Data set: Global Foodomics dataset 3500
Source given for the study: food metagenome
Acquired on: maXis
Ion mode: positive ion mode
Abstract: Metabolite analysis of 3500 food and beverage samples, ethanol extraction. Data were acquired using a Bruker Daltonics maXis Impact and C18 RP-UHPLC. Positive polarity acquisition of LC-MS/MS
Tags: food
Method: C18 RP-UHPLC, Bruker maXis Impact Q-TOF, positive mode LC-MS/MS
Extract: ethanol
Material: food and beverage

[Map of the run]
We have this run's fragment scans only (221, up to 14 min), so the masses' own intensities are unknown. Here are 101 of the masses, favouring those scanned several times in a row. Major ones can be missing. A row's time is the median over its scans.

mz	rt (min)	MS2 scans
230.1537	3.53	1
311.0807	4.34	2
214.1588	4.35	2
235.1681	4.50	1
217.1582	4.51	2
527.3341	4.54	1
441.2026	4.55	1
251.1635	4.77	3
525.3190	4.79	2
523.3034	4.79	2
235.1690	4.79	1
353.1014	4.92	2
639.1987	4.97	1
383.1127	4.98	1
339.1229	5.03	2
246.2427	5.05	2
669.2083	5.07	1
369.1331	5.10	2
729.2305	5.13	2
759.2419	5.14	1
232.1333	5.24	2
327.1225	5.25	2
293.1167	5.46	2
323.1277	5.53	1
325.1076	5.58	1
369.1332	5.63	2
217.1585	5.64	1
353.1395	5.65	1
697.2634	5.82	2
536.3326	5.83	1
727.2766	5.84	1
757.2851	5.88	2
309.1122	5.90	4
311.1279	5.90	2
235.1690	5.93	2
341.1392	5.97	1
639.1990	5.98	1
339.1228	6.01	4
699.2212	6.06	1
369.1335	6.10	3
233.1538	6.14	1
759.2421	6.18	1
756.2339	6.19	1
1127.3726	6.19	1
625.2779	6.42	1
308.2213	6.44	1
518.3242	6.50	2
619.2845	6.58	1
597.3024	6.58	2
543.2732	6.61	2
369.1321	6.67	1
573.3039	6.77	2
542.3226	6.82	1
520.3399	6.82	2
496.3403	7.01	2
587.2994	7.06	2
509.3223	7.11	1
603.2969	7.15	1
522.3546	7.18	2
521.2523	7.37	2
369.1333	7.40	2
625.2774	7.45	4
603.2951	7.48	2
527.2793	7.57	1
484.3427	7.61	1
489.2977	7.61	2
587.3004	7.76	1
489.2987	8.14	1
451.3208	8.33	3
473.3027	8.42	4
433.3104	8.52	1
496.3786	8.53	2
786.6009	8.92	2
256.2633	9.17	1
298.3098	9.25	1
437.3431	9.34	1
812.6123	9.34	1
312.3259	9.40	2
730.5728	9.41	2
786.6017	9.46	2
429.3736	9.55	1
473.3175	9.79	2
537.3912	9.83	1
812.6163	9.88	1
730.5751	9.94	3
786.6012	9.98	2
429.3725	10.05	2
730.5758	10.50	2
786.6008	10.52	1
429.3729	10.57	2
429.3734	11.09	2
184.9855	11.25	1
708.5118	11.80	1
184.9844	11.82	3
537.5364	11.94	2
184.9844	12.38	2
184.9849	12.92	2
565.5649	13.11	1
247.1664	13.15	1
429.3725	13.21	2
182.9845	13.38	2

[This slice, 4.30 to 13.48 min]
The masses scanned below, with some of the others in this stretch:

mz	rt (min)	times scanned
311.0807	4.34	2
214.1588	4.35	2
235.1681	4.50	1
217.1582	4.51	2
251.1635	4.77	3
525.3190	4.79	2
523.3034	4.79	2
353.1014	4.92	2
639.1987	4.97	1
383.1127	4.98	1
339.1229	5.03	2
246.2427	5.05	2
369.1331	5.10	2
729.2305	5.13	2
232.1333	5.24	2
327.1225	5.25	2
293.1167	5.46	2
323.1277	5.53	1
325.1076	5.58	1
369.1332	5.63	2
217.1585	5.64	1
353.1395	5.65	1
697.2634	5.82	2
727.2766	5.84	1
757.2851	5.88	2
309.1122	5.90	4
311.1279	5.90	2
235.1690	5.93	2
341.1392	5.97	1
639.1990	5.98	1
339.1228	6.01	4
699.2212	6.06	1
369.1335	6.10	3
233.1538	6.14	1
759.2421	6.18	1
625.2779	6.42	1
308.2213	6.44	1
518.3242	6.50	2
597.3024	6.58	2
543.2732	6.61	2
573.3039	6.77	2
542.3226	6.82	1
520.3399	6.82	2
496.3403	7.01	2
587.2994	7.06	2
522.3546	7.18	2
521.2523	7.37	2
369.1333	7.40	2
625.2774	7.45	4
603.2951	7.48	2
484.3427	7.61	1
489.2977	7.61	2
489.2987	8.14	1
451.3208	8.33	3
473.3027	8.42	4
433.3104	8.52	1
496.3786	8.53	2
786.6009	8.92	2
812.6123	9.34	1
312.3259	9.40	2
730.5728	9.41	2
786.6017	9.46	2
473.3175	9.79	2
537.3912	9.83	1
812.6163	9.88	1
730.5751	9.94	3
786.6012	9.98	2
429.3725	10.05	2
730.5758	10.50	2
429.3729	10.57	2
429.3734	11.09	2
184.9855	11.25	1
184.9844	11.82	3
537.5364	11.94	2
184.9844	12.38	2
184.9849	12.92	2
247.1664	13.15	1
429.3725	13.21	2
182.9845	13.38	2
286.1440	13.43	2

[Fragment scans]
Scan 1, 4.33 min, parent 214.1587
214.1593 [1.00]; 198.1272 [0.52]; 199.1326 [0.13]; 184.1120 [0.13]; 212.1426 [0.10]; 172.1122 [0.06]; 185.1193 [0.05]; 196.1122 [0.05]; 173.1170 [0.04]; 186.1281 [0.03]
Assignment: Ion C15H20N+, likely [M+H]+ of C15H19N; structure open.
Annotated peaks: 172.1122 = C12H14N+ (C3H6 lost); 184.1120 = C13H14N+ (C2H6 lost); 186.1281 = C13H16N+ (C2H4 lost); 198.1272 = C14H16N+ (CH4 lost); 214.1593 = C15H20N+ (precursor)

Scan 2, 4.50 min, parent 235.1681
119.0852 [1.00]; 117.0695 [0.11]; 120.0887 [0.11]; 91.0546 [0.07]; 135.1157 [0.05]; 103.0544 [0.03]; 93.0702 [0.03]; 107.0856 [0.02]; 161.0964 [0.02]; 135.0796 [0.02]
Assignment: Ion C15H23O2+, likely [M+H]+ of C15H22O2; structure open.
Annotated peaks: 91.0546 = C7H7+ (C8H16O2 lost); 117.0695 = C9H9+ (C6H14O2 lost); 119.0852 = C9H11+ (C6H12O2 lost); 135.1157 = C10H15+ (C5H8O2 lost)

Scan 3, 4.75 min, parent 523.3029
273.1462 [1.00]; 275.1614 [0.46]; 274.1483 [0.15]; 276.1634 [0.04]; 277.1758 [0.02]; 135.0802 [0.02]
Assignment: Tentative composition C30H44NaO6+.
Annotated peaks: 273.1462 = C15H22NaO3+; 275.1614 = C15H24NaO3+

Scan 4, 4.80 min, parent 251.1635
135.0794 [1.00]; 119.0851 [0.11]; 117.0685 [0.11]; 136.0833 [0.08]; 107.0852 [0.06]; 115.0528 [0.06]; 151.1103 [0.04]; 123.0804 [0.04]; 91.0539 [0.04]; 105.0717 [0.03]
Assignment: Low-mass fragments fit 119.0851 C9H11+, 107.0852 C8H11+.

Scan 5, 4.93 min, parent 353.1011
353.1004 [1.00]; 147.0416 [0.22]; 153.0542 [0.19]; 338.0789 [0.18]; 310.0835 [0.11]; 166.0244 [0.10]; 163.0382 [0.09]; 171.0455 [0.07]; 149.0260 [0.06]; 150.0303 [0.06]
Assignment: Low-mass fragments fit 166.0244 C6H4N3O3+, 153.0542 C8H9O3+.

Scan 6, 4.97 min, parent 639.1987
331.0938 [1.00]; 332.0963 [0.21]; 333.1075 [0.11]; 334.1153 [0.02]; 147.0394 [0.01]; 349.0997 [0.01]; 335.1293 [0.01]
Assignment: Formula candidates: C21H40N2O18P+, score 0.16.

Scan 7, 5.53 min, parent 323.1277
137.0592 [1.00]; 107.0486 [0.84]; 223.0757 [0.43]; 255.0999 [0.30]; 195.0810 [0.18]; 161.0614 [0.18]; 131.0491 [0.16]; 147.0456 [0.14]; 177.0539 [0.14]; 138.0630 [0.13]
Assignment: Ion C20H19O4+, likely [M+H]+ of C20H18O4; structure open.
Chance of each structure for C20H18O4 [M+H]+: 41% COc1cc(C=CC(=O)C=CC=Cc2ccc(O)cc2)ccc1O; 5% COc1cc(C=CC=CC(=O)C=Cc2ccc(O)cc2)ccc1O; 54% none of these
Annotated peaks: 107.0486 = C7H7O+; 131.0491 = C9H7O+ (C11H12O3 lost); 137.0592 = C8H9O2+ (C12H10O2 lost); 177.0539 = C10H9O3+ (C10H10O lost); 195.0810 = C14H11O+ (C6H8O3 lost); 223.0757 = C15H11O2+ (C5H8O2 lost)

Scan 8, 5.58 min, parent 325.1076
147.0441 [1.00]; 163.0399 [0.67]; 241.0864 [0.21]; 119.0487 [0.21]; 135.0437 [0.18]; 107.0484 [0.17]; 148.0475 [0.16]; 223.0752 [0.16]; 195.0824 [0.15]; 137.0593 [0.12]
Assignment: [M+H]+ of C19H16O5; best candidate, uncertain: O=C(C=Cc1ccc(O)cc1)CC(=O)C=Cc1ccc(O)c(O)c1.
Chance of each structure for C19H16O5 [M+H]+: 52% O=C(C=Cc1ccc(O)cc1)CC(=O)C=Cc1ccc(O)c(O)c1; 6% O=C(C=Cc1ccccc1O)C=C(O)C=Cc1ccc(O)c(O)c1; 4% O=C(C=Cc1ccc(O)cc1)CC(=O)C=Cc1c(O)cccc1O; 38% none of these
Annotated peaks: 107.0484 = C7H7O+; 119.0487 = C8H7O+; 135.0437 = C8H7O2+ (C11H10O3 lost); 137.0593 = C8H9O2+ (C11H8O3 lost); 147.0441 = C9H7O2+ (C10H10O3 lost); 223.0752 = C15H11O2+ (C4H6O3 lost); 241.0864 = C15H13O3+ (C4H4O2 lost)

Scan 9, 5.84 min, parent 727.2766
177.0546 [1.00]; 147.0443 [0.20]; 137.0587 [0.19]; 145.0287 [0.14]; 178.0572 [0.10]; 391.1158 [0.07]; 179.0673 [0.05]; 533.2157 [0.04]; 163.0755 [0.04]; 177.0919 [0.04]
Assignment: Ion C41H43O12+, likely [M+H]+ of C41H42O12; structure open. Class: Dibenzylbutane lignans.
Chance of each structure for C41H42O12 [M+H]+: 11% COc1cc(C=CC(=O)OCC(Cc2ccc(O)c(OC)c2)C(COC(=O)C=Cc2ccc(OC(C)=O)cc2)Cc2ccc(O)c(OC)c2)ccc1O (in silico); 89% none of these
Annotated peaks: 137.0587 = C8H9O2+; 145.0287 = C9H5O2+; 147.0443 = C9H7O2+; 163.0755 = C10H11O2+; 177.0546 = C10H9O3+; 391.1158 = C23H19O6+; 533.2157 = C31H33O8+ (C10H10O4 lost)

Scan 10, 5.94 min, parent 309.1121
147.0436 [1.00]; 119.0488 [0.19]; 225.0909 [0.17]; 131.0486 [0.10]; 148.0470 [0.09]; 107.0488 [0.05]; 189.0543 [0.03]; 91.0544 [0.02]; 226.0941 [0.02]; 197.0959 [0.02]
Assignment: Putatively Bisdemethoxycurcumin (C19H16O4, [M+H]+): O=C(C=Cc1ccc(O)cc1)CC(=O)C=Cc1ccc(O)cc1 Ambiguous: 5-hydroxy-1,7-bis(4-hydroxyphenyl)hepta-1,4,6-trien-3-one (O=C(C=Cc1ccc(O)cc1)C=C(O)C=Cc1ccc(O)cc1) fits too.
Annotated peaks: 91.0544 = C7H7+; 107.0488 = C7H7O+; 119.0488 = C8H7O+ (C11H10O3 lost); 131.0486 = C9H7O+ (C10H10O3 lost); 147.0436 = C9H7O2+ (C10H10O2 lost); 189.0543 = C11H9O3+ (C8H8O lost); 197.0959 = C14H13O+ (C5H4O3 lost); 225.0909 = C15H13O2+ (C4H4O2 lost)

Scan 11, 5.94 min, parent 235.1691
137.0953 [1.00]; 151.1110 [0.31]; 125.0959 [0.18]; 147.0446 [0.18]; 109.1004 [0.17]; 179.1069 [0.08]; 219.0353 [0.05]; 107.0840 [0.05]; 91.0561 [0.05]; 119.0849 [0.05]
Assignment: Ion C15H23O2+, likely [M+H]+ of C15H22O2; structure open.
Chance of each structure: 31% CC(C)=CC(=O)CC(C)C1CCC(C)=CC1=O as [M+H]+; 10% CC(C)=CC(=O)CC(C)C1C=C(O)C(C)=CC1 as [M+H]+; 4% Bisacurone, CC(C)=CC(=O)CC(C)C1C=CC(C)(O)C(O)C1 as [M+H-H2O]+; 4% CC(C)=CC(=O)CC1(C)C2CCC1(C)C(=O)C2 as [M+H]+; 51% none of these
Annotated peaks: 109.1004 = C8H13+ (C7H10O2 lost); 119.0849 = C9H11+ (C6H12O2 lost); 125.0959 = C8H13O+ (C7H10O lost); 137.0953 = C9H13O+ (C6H10O lost); 151.1110 = C10H15O+ (C5H8O lost); 179.1069 = C11H15O2+ (C4H8 lost)

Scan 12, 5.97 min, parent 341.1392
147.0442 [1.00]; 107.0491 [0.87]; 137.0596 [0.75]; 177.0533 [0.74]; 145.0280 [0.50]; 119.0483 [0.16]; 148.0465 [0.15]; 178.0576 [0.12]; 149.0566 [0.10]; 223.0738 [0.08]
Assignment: [M+H]+ of C20H20O5; best candidate, uncertain: COc1cc(C=CC(=O)CC(=O)CCc2ccc(O)cc2)ccc1O.
Chance of each structure for C20H20O5 [M+H]+: 53% COc1cc(C=CC(=O)CC(=O)CCc2ccc(O)cc2)ccc1O; 47% none of these
Annotated peaks: 107.0491 = C7H7O+; 119.0483 = C8H7O+; 137.0596 = C8H9O2+; 145.0280 = C9H5O2+ (C11H16O3 lost); 147.0442 = C9H7O2+ (C11H14O3 lost)

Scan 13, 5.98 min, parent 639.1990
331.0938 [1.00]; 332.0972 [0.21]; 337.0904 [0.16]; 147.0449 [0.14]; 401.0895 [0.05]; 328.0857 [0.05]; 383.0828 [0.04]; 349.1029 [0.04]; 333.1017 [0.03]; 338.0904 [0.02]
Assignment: Comes out with scan 10, and the two masses fit one molecule, C19H16O4, as [M+H]+ there and [2M+Na]+ here. [2M+Na]+ of C19H16O4, probably Bisdemethoxycurcumin, O=C(C=Cc1ccc(O)cc1)CC(=O)C=Cc1ccc(O)cc1. Class: Diarylheptanoids. This ion alone may not settle the call.
Annotated peaks: 147.0449 = C9H7O2+ coumaroyl acylium; 331.0938 = C19H16NaO4+; 337.0904 = C16H17O8+

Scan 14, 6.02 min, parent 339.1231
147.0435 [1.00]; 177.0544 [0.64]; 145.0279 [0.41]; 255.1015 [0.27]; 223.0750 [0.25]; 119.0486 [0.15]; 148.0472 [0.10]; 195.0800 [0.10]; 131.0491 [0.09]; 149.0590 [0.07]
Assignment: Neutral formula C20H18O5 ([M+H]+); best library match Demethoxycurcumin, SMILES COc1cc(C=CC(=O)CC(=O)C=Cc2ccc(O)cc2)ccc1O. A positional isomer or stereoisomer could give the same spectrum.
Annotated peaks: 119.0486 = C8H7O+; 131.0491 = C9H7O+; 145.0279 = C9H5O2+ (C11H14O3 lost); 147.0435 = C9H7O2+ coumaroyl acylium; 149.0590 = C9H9O2+ (C11H10O3 lost); 177.0544 = C10H9O3+ feruloyl acylium; 195.0800 = C14H11O+ (C6H8O4 lost); 223.0750 = C15H11O2+ (C5H8O3 lost); 255.1015 = C16H15O3+ (C4H4O2 lost)

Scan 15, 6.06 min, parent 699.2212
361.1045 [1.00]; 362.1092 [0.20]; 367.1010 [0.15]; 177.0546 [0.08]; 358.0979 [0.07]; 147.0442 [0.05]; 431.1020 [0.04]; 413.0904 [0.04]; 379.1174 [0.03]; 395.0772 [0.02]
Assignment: Elutes with scan 14, and the two masses fit one molecule, C20H18O5, as [M+H]+ there and [2M+Na]+ here. [2M+Na]+ of C20H18O5, probably Demethoxycurcumin, COc1cc(C=CC(=O)CC(=O)C=Cc2ccc(O)cc2)ccc1O. Class: Diarylheptanoids. This ion alone may not settle the call.
Annotated peaks: 147.0442 = C9H7O2+ coumaroyl acylium; 177.0546 = C10H9O3+ feruloyl acylium; 361.1045 = C20H18NaO5+; 367.1010 = C17H19O9+

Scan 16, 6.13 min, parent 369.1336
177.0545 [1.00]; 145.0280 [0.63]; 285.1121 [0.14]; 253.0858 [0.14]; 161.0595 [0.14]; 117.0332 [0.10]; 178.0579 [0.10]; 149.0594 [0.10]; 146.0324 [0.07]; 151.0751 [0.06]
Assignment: [M+H]+ of curcumin (C21H20O6); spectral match. COc1cc(C=CC(=O)CC(=O)C=Cc2ccc(O)c(OC)c2)ccc1O Could also be COc1cc(C=CC(=O)C=C(O)C=Cc2ccc(O)c(OC)c2)ccc1O.
Annotated peaks: 117.0332 = C8H5O+; 145.0280 = C9H5O2+; 149.0594 = C9H9O2+; 151.0751 = C9H11O2+; 161.0595 = C10H9O2+; 177.0545 = C10H9O3+ (C11H12O3 lost); 253.0858 = C16H13O3+ (C5H8O3 lost); 285.1121 = C17H17O4+ (C4H4O2 lost)

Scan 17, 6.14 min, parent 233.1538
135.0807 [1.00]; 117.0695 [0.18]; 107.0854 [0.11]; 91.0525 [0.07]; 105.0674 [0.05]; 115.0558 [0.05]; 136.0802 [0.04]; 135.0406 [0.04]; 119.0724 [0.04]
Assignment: Ion formula C15H21O2+; adduct and structure open.
Chance of each structure for C15H20O2 [M+H]+: 9% CC(C)=CC(=O)CC(C)c1ccc(C)cc1O; 6% Turmeronol A, CC(C)=CC(=O)CC(C)c1ccc(C)c(O)c1; 85% none of these
Annotated peaks: 107.0854 = C8H11+ (C7H10O2 lost); 117.0695 = C9H9+ (C6H12O2 lost); 135.0807 = C9H11O+ (C6H10O lost)

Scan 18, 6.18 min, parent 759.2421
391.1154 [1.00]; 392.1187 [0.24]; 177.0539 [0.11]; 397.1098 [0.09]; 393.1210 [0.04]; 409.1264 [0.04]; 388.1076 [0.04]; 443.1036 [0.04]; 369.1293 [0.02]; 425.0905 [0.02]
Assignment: Elutes with scan 16, and the two masses fit one molecule, C21H20O6, as [M+H]+ there and [2M+Na]+ here. So this ion is probably C42H40NaO12+.
Annotated peaks: 177.0539 = C10H9O3+; 391.1154 = C21H20NaO6+; 397.1098 = C16H22NaO10+

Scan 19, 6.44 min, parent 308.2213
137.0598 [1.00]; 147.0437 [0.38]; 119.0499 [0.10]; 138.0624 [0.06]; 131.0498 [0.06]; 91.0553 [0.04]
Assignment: Ion formula C18H30NO3+; adduct and structure open.
Annotated peaks: 119.0499 = C8H7O+ (C10H23NO2 lost); 131.0498 = C9H7O+; 137.0598 = C8H9O2+ (C10H21NO lost); 147.0437 = C9H7O2+

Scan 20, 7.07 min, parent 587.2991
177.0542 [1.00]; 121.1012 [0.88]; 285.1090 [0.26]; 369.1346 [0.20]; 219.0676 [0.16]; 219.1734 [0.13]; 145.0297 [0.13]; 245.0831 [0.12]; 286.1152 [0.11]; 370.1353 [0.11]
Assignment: Ion C36H43O7+, likely [M+H]+ of C36H42O7; structure open.
Chance of each structure for C36H42O7 [M+H]+: 8% COc1cc(C=CC(=O)C=C(O)C=Cc2ccc(OC3C=C(C)CCC3C(C)CC(=O)C=C(C)C)c(OC)c2)ccc1O (in silico); 6% Terpecurcumin i, COc1cc(C=CC(=O)C=C(O)C=Cc2cc(OC)c(O)c(C3C=C(C)CCC3C(C)CC(=O)C=C(C)C)c2)ccc1O; 4% COc1cc(C=CC(O)=CC(=O)C2C3C=C(C)C(CC3C(C)CC(=O)C=C(C)C)C2c2ccc(O)c(OC)c2)ccc1O; 82% none of these
Annotated peaks: 121.1012 = C9H13+; 177.0542 = C10H9O3+; 219.1734 = C15H23O+

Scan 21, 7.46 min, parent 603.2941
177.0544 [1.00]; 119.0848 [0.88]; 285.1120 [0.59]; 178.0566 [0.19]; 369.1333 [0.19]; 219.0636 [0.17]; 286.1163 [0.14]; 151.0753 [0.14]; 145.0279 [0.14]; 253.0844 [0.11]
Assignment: Tentatively Bisabolocurcumin Ether, COc1cc(C=CC(=O)C=C(O)C=Cc2ccc(OC3C=C(C)C(O)CC3C(C)CC(=O)C=C(C)C)c(OC)c2)ccc1O or a related isomer (C36H42O8, [M+H]+).
Chance of each structure for C36H42O8 [M+H]+: 26% Bisabolocurcumin Ether, COc1cc(C=CC(=O)C=C(O)C=Cc2ccc(OC3C=C(C)C(O)CC3C(C)CC(=O)C=C(C)C)c(OC)c2)ccc1O; 12% Terpecurcumin d, COc1cc(C=CC(=O)C=C(O)C=Cc2ccc(OC3CC(C(C)CC(=O)C=C(C)C)C=CC3(C)O)c(OC)c2)ccc1O; 6% Terpecurcumin f, COc1cc(C=CC(=O)C=C(O)C=Cc2ccc(OC3(C)C=CC(C(C)CC(=O)C=C(C)C)CC3O)c(OC)c2)ccc1O; 56% none of these
Annotated peaks: 119.0848 = C9H11+; 145.0279 = C9H5O2+; 151.0753 = C9H11O2+; 177.0544 = C10H9O3+; 285.1120 = C17H17O4+; 369.1333 = C21H21O6+

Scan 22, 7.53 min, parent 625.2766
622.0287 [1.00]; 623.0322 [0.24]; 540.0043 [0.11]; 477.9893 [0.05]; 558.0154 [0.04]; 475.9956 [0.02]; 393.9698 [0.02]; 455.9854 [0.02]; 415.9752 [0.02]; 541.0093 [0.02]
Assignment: Appears at about the same time as scan 21, and the two masses fit one molecule, C36H42O8, as [M+H]+ there and [M+Na]+ here. The ion is then C36H42NaO8+.

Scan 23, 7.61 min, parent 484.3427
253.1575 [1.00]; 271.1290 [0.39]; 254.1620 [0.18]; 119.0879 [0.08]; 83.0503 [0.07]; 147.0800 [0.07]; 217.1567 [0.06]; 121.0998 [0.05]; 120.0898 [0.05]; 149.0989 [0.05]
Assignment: Tentative composition C30H46NO4+.
Annotated peaks: 147.0800 = C10H11O+; 253.1575 = C18H21O+

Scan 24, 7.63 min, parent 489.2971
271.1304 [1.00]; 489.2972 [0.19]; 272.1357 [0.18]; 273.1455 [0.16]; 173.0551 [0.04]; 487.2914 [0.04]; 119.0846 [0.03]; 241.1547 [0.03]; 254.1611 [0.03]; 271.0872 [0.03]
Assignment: Ion C30H42NaO4+, likely [M+Na]+ of C30H42O4; structure open.
Annotated peaks: 271.1304 = C15H20NaO3+; 273.1455 = C15H22NaO3+

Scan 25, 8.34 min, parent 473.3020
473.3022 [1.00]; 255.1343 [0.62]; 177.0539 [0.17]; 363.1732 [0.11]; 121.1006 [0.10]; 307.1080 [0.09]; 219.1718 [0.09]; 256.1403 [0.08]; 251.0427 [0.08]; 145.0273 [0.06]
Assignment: Ion formula C30H42NaO3+; adduct and structure open. This ion alone may not settle the call.
Annotated peaks: 121.1006 = C9H13+; 145.0273 = C9H5O2+; 177.0539 = C10H9O3+; 219.1718 = C13H24NaO+; 255.1343 = C15H20NaO2+; 473.3022 = C30H42NaO3+ (precursor)

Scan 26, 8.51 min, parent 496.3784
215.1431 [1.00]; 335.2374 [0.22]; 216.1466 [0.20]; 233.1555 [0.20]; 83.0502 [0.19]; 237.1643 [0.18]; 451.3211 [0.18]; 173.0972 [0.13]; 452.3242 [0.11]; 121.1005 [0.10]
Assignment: Mass differences fit C2H7N to 451.3211. Formula candidates: C32H50NO3+, score 0.59. If C32H50NO3+: fragments: 451.3211 C30H43O3+, 335.2374 C24H31O+, 237.1643 C18H21+, 215.1431 C15H19O+, 121.1005 C9H13+.

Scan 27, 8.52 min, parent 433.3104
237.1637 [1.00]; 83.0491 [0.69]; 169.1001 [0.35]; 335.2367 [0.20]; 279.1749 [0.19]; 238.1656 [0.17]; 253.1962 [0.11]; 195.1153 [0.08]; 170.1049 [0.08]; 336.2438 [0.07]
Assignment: Tentative composition C30H41O2+.
Annotated peaks: 83.0491 = C5H7O+; 169.1001 = C13H13+; 237.1637 = C18H21+ (C12H20O2 lost); 279.1749 = C20H23O+ (C10H18O lost); 335.2367 = C24H31O+ (C6H10O lost)

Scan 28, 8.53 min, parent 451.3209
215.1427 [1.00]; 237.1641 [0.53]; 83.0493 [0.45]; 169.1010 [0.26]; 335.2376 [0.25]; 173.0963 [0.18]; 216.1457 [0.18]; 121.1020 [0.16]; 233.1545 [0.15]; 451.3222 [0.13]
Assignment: Ion formula C30H43O3+; adduct and structure open.
Annotated peaks: 83.0493 = C5H7O+; 121.1020 = C9H13+; 169.1010 = C13H13+; 173.0963 = C12H13O+; 215.1427 = C15H19O+; 237.1641 = C18H21+; 335.2376 = C24H31O+ (C6H12O2 lost); 451.3222 = C30H43O3+ (precursor)

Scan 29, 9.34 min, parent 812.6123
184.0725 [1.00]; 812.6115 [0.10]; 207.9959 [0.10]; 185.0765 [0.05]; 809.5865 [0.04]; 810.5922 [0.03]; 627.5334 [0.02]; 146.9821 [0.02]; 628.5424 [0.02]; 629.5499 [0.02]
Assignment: Ion C46H87NO8P+, likely [M+H]+ of C46H86NO8P; structure open. Class: Glycerophospholipids.
Annotated peaks: 184.0725 = C5H15NO4P+; 812.6115 = C46H87NO8P+ (precursor)

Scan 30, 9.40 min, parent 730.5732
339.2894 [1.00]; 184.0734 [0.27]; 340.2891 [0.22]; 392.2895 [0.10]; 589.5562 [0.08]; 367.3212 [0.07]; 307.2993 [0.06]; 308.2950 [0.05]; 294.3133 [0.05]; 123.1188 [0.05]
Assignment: Ion formula C41H81NO7P+; adduct and structure open.
Annotated peaks: 184.0734 = C5H15NO4P+; 307.2993 = C21H39O+; 308.2950 = C20H38NO+; 339.2894 = C21H39O3+; 367.3212 = C23H43O3+; 589.5562 = C39H73O3+ (C2H8NO4P lost)

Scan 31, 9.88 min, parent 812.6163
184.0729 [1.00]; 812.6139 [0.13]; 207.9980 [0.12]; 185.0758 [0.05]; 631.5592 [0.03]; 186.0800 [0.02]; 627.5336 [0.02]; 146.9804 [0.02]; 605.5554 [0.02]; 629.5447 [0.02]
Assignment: Lipid: PC 38:3 (C46H86NO8P, [M+H]+).
Annotated peaks: 184.0729 = C5H15NO4P+; 812.6139 = C46H87NO8P+ (precursor)

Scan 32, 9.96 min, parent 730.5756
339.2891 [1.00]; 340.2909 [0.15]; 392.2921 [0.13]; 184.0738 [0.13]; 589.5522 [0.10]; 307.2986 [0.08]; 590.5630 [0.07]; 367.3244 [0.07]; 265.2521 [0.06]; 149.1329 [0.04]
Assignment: Ion formula C41H81NO7P+; adduct and structure open.
Annotated peaks: 184.0738 = C5H15NO4P+; 265.2521 = C18H33O+; 307.2986 = C21H39O+; 339.2891 = C21H39O3+; 392.2921 = C20H43NO4P+; 590.5630 = C35H77NO3P+ (C6H4O4 lost)

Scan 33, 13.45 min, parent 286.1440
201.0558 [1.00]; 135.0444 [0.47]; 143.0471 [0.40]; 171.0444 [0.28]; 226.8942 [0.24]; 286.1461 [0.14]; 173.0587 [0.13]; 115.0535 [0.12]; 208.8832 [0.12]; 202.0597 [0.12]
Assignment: Tentative composition C17H20NO3+. The call may need more than this one scan.

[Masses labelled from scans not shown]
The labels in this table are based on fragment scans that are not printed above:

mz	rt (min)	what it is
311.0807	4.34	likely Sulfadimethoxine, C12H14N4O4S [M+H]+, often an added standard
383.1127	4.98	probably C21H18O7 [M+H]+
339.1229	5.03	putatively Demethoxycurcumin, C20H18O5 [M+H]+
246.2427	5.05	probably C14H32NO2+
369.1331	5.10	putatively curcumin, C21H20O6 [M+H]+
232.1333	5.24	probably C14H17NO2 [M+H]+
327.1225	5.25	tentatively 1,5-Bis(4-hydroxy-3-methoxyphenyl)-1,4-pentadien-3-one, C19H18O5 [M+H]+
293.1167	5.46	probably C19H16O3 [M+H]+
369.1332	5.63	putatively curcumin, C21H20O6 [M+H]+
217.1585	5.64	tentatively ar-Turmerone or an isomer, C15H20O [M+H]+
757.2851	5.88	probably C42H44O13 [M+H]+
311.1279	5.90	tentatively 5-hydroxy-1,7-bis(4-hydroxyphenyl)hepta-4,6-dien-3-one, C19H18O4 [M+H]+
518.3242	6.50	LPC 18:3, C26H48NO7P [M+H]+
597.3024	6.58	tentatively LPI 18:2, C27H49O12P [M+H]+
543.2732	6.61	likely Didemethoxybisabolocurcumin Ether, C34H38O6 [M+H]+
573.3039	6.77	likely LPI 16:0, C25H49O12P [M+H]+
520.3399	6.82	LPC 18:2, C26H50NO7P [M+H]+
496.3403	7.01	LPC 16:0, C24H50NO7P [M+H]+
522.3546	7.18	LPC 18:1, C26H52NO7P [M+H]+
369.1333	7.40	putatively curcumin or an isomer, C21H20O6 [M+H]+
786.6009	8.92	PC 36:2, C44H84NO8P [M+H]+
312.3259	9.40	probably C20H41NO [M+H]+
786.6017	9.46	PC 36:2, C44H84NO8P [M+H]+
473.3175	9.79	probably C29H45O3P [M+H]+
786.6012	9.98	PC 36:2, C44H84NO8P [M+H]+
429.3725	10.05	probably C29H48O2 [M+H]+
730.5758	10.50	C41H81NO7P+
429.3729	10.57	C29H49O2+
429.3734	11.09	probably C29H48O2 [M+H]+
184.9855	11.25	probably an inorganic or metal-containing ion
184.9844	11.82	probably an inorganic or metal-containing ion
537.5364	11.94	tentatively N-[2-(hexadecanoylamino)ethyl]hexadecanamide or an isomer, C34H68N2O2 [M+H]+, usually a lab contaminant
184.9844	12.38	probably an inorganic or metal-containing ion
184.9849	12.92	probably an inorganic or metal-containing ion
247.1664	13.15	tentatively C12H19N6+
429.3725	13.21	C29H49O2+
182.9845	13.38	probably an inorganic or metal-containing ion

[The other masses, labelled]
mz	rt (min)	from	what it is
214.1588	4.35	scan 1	probably C15H19N [M+H]+
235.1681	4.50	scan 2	probably C15H22O2 [M+H]+
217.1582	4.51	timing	probably [M+H-H2O]+ of the molecule that gives 235.1681 (C15H22O2)
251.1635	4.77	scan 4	unassigned
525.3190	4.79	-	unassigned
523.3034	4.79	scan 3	tentatively C30H44NaO6+
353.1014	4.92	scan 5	unassigned
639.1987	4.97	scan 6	unassigned
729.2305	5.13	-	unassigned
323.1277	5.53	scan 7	probably C20H18O4 [M+H]+
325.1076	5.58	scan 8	tentatively O=C(C=Cc1ccc(O)cc1)CC(=O)C=Cc1ccc(O)c(O)c1, C19H16O5 [M+H]+
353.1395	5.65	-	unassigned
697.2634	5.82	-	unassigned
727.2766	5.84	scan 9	probably C41H42O12 [M+H]+
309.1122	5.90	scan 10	putatively Bisdemethoxycurcumin or an isomer, C19H16O4 [M+H]+
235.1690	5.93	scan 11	probably C15H22O2 [M+H]+
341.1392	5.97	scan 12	tentatively COc1cc(C=CC(=O)CC(=O)CCc2ccc(O)cc2)ccc1O, C20H20O5 [M+H]+
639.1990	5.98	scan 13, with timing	probably [2M+Na]+ of the molecule that gives 309.1122 (putatively Bisdemethoxycurcumin or an isomer)
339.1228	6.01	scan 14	putatively Demethoxycurcumin, C20H18O5 [M+H]+
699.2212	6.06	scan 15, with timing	probably [2M+Na]+ of the molecule that gives 339.1228 (putatively Demethoxycurcumin)
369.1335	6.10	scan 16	putatively curcumin or an isomer, C21H20O6 [M+H]+
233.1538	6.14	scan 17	C15H21O2+
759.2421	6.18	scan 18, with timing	probably [2M+Na]+ of the molecule that gives 369.1335 (putatively curcumin or an isomer)
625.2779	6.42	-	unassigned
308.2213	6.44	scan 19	C18H30NO3+
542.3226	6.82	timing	probably [M+Na]+ of the molecule that gives 520.3399 (LPC 18:2)
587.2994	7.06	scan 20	probably C36H42O7 [M+H]+
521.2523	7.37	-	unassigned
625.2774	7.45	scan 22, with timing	probably [M+Na]+ of the molecule that gives 603.2951 (tentatively Bisabolocurcumin Ether or an isomer)
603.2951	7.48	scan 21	tentatively Bisabolocurcumin Ether or an isomer, C36H42O8 [M+H]+
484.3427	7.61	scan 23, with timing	probably [M+NH4]+ of the molecule that gives 489.2977 (C30H42O4)
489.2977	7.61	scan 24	probably C30H42O4 [M+Na]+
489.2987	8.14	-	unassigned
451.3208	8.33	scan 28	C30H43O3+
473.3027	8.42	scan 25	probably C30H42NaO3+
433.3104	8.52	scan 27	tentatively C30H41O2+
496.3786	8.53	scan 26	unassigned
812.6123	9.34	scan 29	probably C46H86NO8P [M+H]+
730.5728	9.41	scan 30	C41H81NO7P+
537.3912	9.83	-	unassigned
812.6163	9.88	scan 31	PC 38:3, C46H86NO8P [M+H]+
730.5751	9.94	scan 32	C41H81NO7P+
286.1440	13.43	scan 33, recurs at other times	tentatively C17H20NO3+ (perhaps background, or a peak's tail)

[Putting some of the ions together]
- At 4.50 min, 2 masses probably come from one molecule, C15H22O2: 235.1681 [M+H]+ and 217.1582 [M+H-H2O]+.
- At 5.90 min, 2 masses probably come from one molecule, putatively Bisdemethoxycurcumin or an isomer (C19H16O4): 309.1122 [M+H]+ and 639.1990 [2M+Na]+.
- At 6.01 min, 2 masses probably come from one molecule, putatively Demethoxycurcumin (C20H18O5): 339.1228 [M+H]+ and 699.2212 [2M+Na]+.
- At 6.10 min, 2 masses probably come from one molecule, putatively curcumin or an isomer (C21H20O6): 369.1335 [M+H]+ and 759.2421 [2M+Na]+.
- At 6.82 min, 2 masses probably come from one molecule, LPC 18:2 (C26H50NO7P): 520.3399 [M+H]+ and 542.3226 [M+Na]+.
- At 7.48 min, 2 masses probably come from one molecule, tentatively Bisabolocurcumin Ether or an isomer (C36H42O8): 603.2951 [M+H]+ and 625.2774 [M+Na]+.
- At 7.61 min, 2 masses probably come from one molecule, C30H42O4: 489.2977 [M+Na]+ and 484.3427 [M+NH4]+.